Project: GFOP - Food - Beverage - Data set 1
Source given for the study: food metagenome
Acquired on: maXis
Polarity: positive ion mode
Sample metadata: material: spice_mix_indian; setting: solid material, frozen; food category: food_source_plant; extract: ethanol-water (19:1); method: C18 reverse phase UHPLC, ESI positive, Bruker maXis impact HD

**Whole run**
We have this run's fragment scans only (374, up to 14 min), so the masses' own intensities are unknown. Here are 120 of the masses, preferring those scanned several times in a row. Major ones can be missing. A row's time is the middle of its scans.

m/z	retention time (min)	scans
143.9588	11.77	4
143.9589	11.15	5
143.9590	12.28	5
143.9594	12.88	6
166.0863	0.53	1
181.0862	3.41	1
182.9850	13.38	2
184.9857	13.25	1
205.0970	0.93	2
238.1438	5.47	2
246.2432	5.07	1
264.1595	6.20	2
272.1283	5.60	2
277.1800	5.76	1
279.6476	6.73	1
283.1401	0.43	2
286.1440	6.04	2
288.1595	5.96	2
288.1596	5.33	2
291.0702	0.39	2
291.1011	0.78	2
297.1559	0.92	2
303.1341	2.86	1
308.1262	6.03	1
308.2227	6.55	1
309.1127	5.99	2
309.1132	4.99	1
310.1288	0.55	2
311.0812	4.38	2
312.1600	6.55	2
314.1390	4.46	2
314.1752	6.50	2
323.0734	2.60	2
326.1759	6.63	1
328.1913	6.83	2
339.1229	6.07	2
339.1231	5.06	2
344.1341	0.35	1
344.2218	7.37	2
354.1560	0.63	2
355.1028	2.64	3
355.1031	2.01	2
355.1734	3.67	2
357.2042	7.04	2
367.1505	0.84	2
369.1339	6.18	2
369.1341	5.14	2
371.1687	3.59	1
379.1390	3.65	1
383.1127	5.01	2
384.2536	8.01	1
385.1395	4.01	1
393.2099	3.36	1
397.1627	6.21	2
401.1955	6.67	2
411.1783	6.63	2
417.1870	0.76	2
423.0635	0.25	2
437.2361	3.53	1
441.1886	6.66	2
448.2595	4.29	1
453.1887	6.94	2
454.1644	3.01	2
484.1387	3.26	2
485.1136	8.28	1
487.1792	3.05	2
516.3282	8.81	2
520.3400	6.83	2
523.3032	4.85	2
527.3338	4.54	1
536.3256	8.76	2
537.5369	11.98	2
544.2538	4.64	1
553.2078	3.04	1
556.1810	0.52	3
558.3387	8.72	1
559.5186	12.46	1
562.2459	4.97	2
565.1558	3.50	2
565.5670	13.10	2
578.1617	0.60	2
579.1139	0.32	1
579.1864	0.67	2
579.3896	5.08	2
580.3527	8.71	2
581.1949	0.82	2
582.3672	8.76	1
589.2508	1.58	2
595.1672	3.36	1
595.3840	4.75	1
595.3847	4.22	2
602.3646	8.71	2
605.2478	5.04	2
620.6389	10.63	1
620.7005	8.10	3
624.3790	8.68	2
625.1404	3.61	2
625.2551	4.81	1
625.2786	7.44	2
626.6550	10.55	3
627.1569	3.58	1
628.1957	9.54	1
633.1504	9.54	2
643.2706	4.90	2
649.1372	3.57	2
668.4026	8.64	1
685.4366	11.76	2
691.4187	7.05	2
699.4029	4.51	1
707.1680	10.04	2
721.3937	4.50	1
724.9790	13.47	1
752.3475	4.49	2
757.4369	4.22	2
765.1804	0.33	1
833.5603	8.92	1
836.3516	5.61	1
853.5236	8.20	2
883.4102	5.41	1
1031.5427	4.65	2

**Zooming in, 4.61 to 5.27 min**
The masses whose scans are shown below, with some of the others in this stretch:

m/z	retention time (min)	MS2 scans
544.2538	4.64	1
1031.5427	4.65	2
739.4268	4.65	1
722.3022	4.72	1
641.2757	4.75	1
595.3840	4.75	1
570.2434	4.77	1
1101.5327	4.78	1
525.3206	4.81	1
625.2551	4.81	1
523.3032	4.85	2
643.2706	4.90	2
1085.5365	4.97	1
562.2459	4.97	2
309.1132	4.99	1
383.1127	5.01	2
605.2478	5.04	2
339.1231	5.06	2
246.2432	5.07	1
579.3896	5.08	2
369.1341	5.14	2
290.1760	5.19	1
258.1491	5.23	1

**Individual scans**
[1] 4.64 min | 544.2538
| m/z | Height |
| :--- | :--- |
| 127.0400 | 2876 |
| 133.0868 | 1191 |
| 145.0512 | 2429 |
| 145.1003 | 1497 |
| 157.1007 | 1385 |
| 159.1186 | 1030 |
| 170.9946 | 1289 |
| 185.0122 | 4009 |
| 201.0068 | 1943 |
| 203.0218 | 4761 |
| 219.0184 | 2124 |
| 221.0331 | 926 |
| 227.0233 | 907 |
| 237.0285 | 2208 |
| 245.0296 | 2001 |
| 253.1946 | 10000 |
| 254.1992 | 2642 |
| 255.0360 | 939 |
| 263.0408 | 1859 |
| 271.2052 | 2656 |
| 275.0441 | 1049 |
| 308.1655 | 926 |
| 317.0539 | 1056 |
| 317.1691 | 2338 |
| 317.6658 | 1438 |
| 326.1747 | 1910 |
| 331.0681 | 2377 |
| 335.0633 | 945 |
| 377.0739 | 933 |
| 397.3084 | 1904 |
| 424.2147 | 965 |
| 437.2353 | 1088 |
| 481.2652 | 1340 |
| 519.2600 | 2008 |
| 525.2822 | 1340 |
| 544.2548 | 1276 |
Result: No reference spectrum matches. No confident formula. Low-mass fragments fit 157.1007 C12H13+, 145.0512 C7H5N4+.

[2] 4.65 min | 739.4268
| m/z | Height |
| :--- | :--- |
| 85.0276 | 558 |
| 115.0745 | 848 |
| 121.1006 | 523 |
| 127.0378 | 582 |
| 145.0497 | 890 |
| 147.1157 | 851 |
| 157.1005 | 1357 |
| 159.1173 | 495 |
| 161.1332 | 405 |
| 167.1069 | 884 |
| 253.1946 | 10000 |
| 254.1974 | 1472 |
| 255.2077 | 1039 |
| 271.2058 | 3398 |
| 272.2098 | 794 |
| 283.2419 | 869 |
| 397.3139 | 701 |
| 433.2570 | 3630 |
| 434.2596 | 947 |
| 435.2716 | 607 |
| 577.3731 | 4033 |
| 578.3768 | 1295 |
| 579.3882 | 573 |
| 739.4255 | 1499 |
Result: [M+H-H2O]+ of C39H64O14; a weak lead is CC(CCC1(O)OC2CC3C4CC=C5CC(OC6OC(CO)C(O)C(O)C6O)CCC5(C)C4CCC3(C)C2C1C)COC1OC(CO)C(O)C(O)C1O or something close to it. Confidence 0.51. Class: Steroids and steroid derivatives.
Structure candidates, most likely first: CC(CCC1(O)OC2CC3C4CC=C5CC(OC6OC(CO)C(O)C(O)C6O)CCC5(C)C4CCC3(C)C2C1C)COC1OC(CO)C(O)C(O)C1O as [M+H-H2O]+, p=0.13 | Funkioside C, CC1CCC2(OC1)OC1CC3C4CC=C5CC(OC6OC(CO)C(OC7OC(CO)C(O)C(O)C7O)C(O)C6O)CCC5(C)C4CCC3(C)C1C2C as [M+H]+, p=0.13 | Melongoside F, CC1CCC2(OC1)OC1CC3C4CC=C5CC(OC6OC(CO)C(O)C(O)C6OC6OC(CO)C(O)C(O)C6O)CCC5(C)C4CCC3(C)C1C2C as [M+H]+, p=0.07 | CC1CCC2(OC1)OC1CC3C4CC=C5CC(OC6OC(CO)C(O)C(OC7OC(CO)C(O)C(O)C7O)C6O)CCC5(C)C4CCC3(C)C1C2C as [M+H]+, p=0.04 | none of these, p=0.63
Peak assignments: 85.0276 C4H5O2+ | 115.0745 C6H11O2+ | 121.1006 C9H13+ | 145.0497 C6H9O4+ | 157.1005 C12H13+ | 159.1173 C12H15+ | 161.1332 C12H17+ | 167.1069 C10H15O2+ | 253.1946 C19H25+ | 271.2058 C19H27O+ | 283.2419 C21H31+ | 433.2570 C25H37O6+ | 577.3731 C33H53O8+ | 579.3882 C33H55O8+ | 739.4255 precursor

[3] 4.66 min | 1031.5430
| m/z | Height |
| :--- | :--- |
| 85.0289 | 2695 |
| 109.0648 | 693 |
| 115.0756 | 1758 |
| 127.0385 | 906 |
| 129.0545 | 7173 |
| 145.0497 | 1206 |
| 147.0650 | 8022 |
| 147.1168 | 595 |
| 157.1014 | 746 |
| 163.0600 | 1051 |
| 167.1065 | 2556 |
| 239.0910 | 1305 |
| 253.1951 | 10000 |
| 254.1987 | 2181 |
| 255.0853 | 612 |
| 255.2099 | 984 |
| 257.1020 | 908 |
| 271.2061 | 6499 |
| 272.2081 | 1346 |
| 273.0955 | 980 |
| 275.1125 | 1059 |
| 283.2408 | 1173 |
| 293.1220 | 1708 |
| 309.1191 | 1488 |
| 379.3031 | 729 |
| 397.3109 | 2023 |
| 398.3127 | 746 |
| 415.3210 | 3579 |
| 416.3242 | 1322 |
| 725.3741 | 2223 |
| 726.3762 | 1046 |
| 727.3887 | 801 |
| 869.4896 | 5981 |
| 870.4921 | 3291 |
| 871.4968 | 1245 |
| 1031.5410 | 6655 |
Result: The ion is C51H83O21+. Confidence 1.00.
Peak assignments: 85.0289 C4H5O2+ | 109.0648 C7H9O+ | 115.0756 C6H11O2+ | 127.0385 C6H7O3+ | 129.0545 C6H9O3+ | 145.0497 C6H9O4+ | 147.0650 C6H11O4+ | 147.1168 C11H15+ | 157.1014 C12H13+ | 163.0600 C6H11O5+ | 167.1065 C10H15O2+ | 239.0910 C12H15O5+ | 253.1951 C19H25+ | 255.0853 C12H15O6+ | 255.2099 C19H27+ | 257.1020 C12H17O6+ | 271.2061 C19H27O+ | 275.1125 C12H19O7+ | 293.1220 C12H21O8+ | 309.1191 C12H21O9+ | 397.3109 C27H41O2+ | 415.3210 C27H43O3+ | 725.3741 C37H57O14+ | 727.3887 C37H59O14+ | 869.4896 C45H73O16+ | 1031.5410 precursor

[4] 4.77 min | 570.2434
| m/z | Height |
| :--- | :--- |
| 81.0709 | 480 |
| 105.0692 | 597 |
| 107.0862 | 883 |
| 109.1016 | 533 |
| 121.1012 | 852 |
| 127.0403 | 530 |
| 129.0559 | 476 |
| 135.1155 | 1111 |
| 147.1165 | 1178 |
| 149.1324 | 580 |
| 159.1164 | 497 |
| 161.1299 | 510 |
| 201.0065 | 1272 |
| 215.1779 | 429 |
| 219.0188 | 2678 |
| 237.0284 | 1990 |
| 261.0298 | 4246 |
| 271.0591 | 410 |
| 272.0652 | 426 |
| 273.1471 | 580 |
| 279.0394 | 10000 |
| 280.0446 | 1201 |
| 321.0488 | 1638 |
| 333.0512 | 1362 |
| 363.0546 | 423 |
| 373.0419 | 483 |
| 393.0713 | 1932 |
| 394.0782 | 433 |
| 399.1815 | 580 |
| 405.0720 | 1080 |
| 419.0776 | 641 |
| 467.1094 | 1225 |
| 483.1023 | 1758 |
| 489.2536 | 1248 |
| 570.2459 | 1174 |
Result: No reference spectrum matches. No confident formula. Low-mass fragments fit 149.1324 C11H17+, 147.1165 C11H15+, 121.1012 C9H13+, 109.1016 C8H13+.

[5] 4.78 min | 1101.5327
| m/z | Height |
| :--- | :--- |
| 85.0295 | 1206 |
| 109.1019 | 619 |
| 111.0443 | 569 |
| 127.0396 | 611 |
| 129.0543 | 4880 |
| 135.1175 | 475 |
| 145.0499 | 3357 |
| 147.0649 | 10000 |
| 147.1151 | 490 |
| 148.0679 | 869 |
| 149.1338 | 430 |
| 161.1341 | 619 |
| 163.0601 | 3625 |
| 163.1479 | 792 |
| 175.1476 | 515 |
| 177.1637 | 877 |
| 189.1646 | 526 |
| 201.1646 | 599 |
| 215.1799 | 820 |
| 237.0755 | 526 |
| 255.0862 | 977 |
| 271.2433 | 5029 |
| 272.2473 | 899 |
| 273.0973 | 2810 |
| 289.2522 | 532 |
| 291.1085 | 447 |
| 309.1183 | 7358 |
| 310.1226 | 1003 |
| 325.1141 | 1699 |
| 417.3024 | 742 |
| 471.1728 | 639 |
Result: Likely formula C50H84O26 ([M+H]+, ion C50H85O26+). Confidence 0.98. Class: Prenol lipids.
Structure candidates for C50H84O26 [M+H]+, most likely first: C=CC(C)(CCC=C(C)CCC=C(C)CCC=C(C)COC1OC(COC2OC(C)C(O)C(O)C2O)C(O)C(O)C1OC1OC(CO)C(O)C(O)C1O)OC1OC(CO)C(O)C(O)C1OC1OC(CO)C(O)C(O)C1O, p=0.20 | Capsianoside III, C=CC(C)(CCC=C(C)CCC=C(C)CCC=C(C)COC1OC(CO)C(O)C(O)C1OC1OC(COC2OC(C)C(O)C(O)C2O)C(O)C(O)C1O)OC1OC(CO)C(O)C(O)C1OC1OC(CO)C(O)C(O)C1O, p=0.17 | C=CC(C)(CCC=C(C)CCC=C(C)CCC=C(C)COC1OC(COC2OC(C)C(O)C(O)C2O)C(O)C(O)C1OC1OC(CO)C(O)C(O)C1O)OC1OC(CO)C(OC2OC(CO)C(O)C(O)C2O)C(O)C1O, p=0.05 | C=CC(C)(CCC=C(C)CCC=C(C)C(O)CC=C(C)COC1OC(COC2OC(C)C(O)C(O)C2O)C(OC2OC(C)C(O)C(O)C2O)C(O)C1O)OC1OC(CO)C(O)C(O)C1OC1OC(CO)C(O)C(O)C1O, p=0.04 | none of these, p=0.54
Peak assignments: 109.1019 C8H13+ | 111.0443 C6H7O2+ | 127.0396 C6H7O3+ | 129.0543 C6H9O3+ | 135.1175 C10H15+ | 145.0499 C6H9O4+ | 147.0649 C6H11O4+ | 163.0601 C6H11O5+ | 163.1479 C12H19+ | 175.1476 C13H19+ | 177.1637 C13H21+ | 189.1646 C14H21+ | 201.1646 C15H21+ | 215.1799 C16H23+ | 237.0755 C12H13O5+ | 255.0862 C12H15O6+ | 273.0973 C12H17O7+ | 289.2522 C20H33O+ | 291.1085 C12H19O8+ | 309.1183 C12H21O9+ | 325.1141 C12H21O10+ | 471.1728 C36H23O+

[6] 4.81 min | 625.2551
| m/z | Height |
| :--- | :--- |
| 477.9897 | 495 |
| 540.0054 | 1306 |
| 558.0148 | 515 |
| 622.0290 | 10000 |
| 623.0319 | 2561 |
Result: Ion formula probably C36H37N2O8+. Some main peaks are unassigned, so the spectrum may be mixed.

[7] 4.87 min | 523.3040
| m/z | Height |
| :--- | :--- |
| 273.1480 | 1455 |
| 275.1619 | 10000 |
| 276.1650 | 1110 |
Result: The ion is C30H44NaO6+. Confidence 0.94.
Structure candidates for C30H44O6 [M+Na]+, most likely first: C=C(C(=O)O)C1CCC2(C)CCC(OC(=O)C(=C)C3CCC4(C)CCCC(C)(O)C4C3)OC(C)=C2C1, p=0.12 | none of these, p=0.88
Peak assignments: 273.1480 C17H21O3+ | 275.1619 C15H24NaO3+

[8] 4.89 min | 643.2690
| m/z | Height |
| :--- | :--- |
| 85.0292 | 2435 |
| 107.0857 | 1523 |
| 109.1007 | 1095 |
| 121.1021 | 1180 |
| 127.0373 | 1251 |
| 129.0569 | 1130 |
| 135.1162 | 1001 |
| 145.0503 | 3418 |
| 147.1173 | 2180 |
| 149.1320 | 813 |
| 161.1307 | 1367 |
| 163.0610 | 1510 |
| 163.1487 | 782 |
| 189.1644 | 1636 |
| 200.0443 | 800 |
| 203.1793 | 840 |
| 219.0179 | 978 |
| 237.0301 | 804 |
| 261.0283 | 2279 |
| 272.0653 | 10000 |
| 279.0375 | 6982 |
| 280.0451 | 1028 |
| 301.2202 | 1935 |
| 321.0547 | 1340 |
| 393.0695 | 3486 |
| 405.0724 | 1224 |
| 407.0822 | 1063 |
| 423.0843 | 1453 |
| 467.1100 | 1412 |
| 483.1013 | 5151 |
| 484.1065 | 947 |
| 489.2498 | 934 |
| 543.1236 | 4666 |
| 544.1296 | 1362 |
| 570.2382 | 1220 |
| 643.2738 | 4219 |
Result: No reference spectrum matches. No confident formula. Low-mass fragments fit 163.1487 C12H19+, 149.1320 C11H17+, 147.1173 C11H15+, 135.1162 C10H15+, 109.1007 C8H13+, 107.0857 C8H11+.

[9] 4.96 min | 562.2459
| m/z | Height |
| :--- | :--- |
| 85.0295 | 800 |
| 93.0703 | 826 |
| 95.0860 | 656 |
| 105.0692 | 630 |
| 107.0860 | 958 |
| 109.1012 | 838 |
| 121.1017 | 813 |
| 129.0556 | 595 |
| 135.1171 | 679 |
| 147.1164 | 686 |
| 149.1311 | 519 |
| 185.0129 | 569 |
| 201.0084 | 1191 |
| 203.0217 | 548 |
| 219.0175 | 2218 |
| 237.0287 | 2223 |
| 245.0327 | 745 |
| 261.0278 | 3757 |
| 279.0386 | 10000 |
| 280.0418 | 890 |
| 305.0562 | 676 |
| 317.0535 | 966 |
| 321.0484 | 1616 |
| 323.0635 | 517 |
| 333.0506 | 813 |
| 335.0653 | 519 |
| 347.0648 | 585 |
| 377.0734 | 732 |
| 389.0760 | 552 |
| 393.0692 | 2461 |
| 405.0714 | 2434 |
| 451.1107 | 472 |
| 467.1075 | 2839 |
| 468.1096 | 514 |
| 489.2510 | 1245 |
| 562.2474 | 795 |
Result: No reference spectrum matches. No confident formula. Low-mass fragments fit 147.1164 C11H15+, 135.1171 C10H15+, 121.1017 C9H13+, 109.1012 C8H13+, 107.0860 C8H11+, 105.0692 C8H9+, 95.0860 C7H11+, 93.0703 C7H9+.

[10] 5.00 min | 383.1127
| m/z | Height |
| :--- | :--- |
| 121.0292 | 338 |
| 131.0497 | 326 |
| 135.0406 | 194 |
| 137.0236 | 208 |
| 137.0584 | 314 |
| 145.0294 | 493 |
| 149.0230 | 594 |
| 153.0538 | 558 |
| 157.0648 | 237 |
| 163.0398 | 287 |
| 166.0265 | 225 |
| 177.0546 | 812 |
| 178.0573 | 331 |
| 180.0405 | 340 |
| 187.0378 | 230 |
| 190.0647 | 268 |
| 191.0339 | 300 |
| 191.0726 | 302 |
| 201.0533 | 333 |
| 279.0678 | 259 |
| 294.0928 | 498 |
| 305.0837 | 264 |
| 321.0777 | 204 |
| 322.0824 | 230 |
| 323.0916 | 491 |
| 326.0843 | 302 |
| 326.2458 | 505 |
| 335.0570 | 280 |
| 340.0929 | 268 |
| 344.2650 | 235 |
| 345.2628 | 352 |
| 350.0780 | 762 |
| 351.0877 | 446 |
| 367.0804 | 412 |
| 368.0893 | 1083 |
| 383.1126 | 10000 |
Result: Ion formula probably C21H19O7+. A better scan would help confirm this. Confidence 0.70.
Structure candidates for C21H18O7 [M+H]+, most likely first: COc1ccc2c(COC(=O)C=Cc3ccc(O)c(OC)c3)cc(=O)oc2c1, p=0.06 | COc1c2c(cc3occ(-c4cc(O)c(O)cc4O)c(=O)c13)OC(C)(C)C=C2, p=0.03 | Sarothranol, COc1c(-c2ccc(O)c(O)c2)oc2cc3c(c(O)c2c1=O)C=CC(C)(C)O3, p=0.03 | COc1cc(C=CC(=O)C(=O)C(=O)C=Cc2ccc(O)c(OC)c2)ccc1O, p=0.03 | none of these, p=0.85
Peak assignments: 121.0292 C7H5O2+ | 131.0497 C9H7O+ | 137.0236 C7H5O3+ | 145.0294 C9H5O2+ | 149.0230 C8H5O3+ | 153.0538 C8H9O3+ | 157.0648 C11H9O+ | 163.0398 C9H7O3+ | 166.0265 C8H6O4+• | 177.0546 C10H9O3+ | 191.0339 C10H7O4+ | 322.0824 C19H14O5+• | 323.0916 C19H15O5+ loss of C2H4O2 | 340.0929 C19H16O6+• | 350.0780 C20H14O6+• | 351.0877 C20H15O6+ loss of CH4O | 367.0804 C20H15O7+ loss of CH4 | 368.0893 C20H16O7+• | 383.1126 precursor

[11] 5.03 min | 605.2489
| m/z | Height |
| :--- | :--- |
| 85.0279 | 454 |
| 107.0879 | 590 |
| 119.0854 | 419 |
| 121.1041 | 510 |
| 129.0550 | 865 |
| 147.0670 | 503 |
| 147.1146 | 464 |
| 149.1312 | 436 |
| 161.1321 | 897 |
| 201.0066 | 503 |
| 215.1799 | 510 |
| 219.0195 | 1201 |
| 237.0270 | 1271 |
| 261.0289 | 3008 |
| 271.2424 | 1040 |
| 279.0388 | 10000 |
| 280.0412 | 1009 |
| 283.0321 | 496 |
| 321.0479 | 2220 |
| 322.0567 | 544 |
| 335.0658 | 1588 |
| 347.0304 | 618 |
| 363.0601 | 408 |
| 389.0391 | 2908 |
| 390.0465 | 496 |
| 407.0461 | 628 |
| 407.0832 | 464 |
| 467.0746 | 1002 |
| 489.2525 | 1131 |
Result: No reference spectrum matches. No confident formula. Low-mass fragments fit 161.1321 C12H17+, 129.0550 C6H9O3+.

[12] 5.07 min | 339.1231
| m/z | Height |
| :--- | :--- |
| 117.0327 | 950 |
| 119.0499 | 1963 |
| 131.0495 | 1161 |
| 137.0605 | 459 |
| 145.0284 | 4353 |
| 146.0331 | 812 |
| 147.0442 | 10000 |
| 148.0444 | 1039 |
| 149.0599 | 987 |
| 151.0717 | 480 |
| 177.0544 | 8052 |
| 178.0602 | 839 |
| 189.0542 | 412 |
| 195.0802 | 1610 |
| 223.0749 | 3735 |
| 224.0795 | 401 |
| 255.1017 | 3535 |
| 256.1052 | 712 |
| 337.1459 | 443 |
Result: C20H18O5, seen as [M+H]+. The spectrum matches Demethoxycurcumin, COc1cc(C=CC(=O)CC(=O)C=Cc2ccc(O)cc2)ccc1O (MSI level 2).
Peak assignments: 117.0327 C8H5O+ | 119.0499 C8H7O+ (*C=Cc1ccc(O)cc1) | 131.0495 C9H7O+ | 137.0605 C8H9O2+ | 145.0284 C9H5O2+ | 147.0442 C9H7O2+ coumaroyl acylium | 149.0599 C9H9O2+ | 177.0544 C10H9O3+ feruloyl acylium | 189.0542 C11H9O3+ | 195.0802 C14H11O+ | 223.0749 C15H11O2+ | 255.1017 C16H15O3+ loss of C4H4O2

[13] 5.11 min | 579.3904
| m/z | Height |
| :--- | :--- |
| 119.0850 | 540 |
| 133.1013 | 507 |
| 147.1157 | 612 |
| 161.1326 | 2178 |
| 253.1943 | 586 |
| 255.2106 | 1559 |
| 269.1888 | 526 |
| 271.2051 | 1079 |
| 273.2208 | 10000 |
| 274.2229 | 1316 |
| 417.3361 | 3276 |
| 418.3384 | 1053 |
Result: Likely Timosaponin a1, CC1CCC2(OC1)OC1CC3C4CCC5CC(OC6OC(CO)C(O)C(O)C6O)CCC5(C)C4CCC3(C)C1C2C or a close isomer (C33H54O8, [M+H]+). Confidence 0.70.
Structure candidates, most likely first: Timosaponin a1, CC1CCC2(OC1)OC1CC3C4CCC5CC(OC6OC(CO)C(O)C(O)C6O)CCC5(C)C4CCC3(C)C1C2C as [M+H]+, p=0.20 | Asparagoside B, CC(CCC1(O)OC2CC3C4CCC5CC(O)CCC5(C)C4CCC3(C)C2C1C)COC1OC(CO)C(O)C(O)C1O as [M+H-H2O]+, p=0.07 | none of these, p=0.73
Peak assignments: 119.0850 C9H11+ | 133.1013 C10H13+ | 161.1326 C12H17+ | 253.1943 C19H25+ | 255.2106 C19H27+ | 271.2051 C19H27O+ | 273.2208 C19H29O+ | 417.3361 C27H45O3+

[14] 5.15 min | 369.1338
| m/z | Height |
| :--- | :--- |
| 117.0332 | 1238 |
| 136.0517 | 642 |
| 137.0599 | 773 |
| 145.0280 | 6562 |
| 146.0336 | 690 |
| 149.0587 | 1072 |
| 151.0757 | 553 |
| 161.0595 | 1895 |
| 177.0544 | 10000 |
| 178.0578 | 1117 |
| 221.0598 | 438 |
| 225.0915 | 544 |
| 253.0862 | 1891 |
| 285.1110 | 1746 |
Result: Level 2: curcumin | C21H20O6 | [M+H]+ | C(=O)(C=Cc1ccc(O)c(OC)c1)CC(=O)C=Cc1ccc(O)c(OC)c1 Could also be COc1cc(C=CC(=O)C=C(O)C=Cc2ccc(O)c(OC)c2)ccc1O.
Peak assignments: 117.0332 C8H5O+ | 137.0599 C8H9O2+ | 145.0280 C9H5O2+ | 151.0757 C9H11O2+ | 161.0595 C10H9O2+ | 177.0544 C10H9O3+ | 221.0598 C15H9O2+ | 225.0915 C15H13O2+ | 253.0862 C16H13O3+ | 285.1110 C17H17O4+ loss of C4H4O2

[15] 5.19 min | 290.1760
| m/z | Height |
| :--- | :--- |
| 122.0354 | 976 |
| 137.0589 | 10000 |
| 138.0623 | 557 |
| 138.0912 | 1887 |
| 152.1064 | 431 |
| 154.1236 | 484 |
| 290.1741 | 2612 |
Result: The ion is C17H24NO3+. A better scan would help confirm this. Confidence 0.92.
Peak assignments: 137.0589 C8H9O2+ | 138.0912 C8H12NO+ | 152.1064 C9H14NO+ | 154.1236 C9H16NO+ | 290.1741 precursor

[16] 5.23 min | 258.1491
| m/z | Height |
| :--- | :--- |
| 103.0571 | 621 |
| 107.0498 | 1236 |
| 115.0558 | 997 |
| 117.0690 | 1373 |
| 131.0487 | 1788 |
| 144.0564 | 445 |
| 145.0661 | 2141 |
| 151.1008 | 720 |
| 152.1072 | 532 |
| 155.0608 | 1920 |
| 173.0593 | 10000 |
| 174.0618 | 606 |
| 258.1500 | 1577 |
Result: Ion formula probably C16H20NO2+. A better scan would help confirm this. Confidence 0.86.
Peak assignments: 107.0498 C7H7O+ | 117.0690 C9H9+ | 131.0487 C9H7O+ | 152.1072 C9H14NO+ | 173.0593 C11H9O2+ loss of C5H11N | 258.1500 precursor

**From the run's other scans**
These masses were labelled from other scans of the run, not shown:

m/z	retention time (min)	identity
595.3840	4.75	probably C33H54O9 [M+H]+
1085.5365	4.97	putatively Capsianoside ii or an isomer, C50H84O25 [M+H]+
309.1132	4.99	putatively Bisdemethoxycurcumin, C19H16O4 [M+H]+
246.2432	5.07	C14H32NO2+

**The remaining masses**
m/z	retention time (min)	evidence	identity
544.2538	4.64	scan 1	not assigned
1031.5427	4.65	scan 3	C51H83O21+
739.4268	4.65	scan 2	tentatively CC(CCC1(O)OC2CC3C4CC=C5CC(OC6OC(CO)C(O)C(O)C6O)CCC5(C)C4CCC3(C)C2C1C)COC1OC(CO)C(O)C(O)C1O or an isomer, C39H64O14 [M+H-H2O]+
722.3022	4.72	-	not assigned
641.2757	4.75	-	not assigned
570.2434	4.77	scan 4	not assigned
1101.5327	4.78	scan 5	probably C50H84O26 [M+H]+
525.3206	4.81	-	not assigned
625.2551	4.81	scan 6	tentatively C36H37N2O8+ (the spectrum may be mixed)
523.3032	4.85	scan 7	C30H44NaO6+
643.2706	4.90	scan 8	not assigned
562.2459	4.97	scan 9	not assigned
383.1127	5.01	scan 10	tentatively C21H19O7+
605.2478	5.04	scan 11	not assigned
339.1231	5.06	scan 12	putatively Demethoxycurcumin, C20H18O5 [M+H]+
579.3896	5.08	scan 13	likely Timosaponin a1 or an isomer, C33H54O8 [M+H]+
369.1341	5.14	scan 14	putatively curcumin or an isomer, C21H20O6 [M+H]+
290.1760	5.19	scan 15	probably C17H24NO3+
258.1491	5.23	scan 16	tentatively C16H20NO2+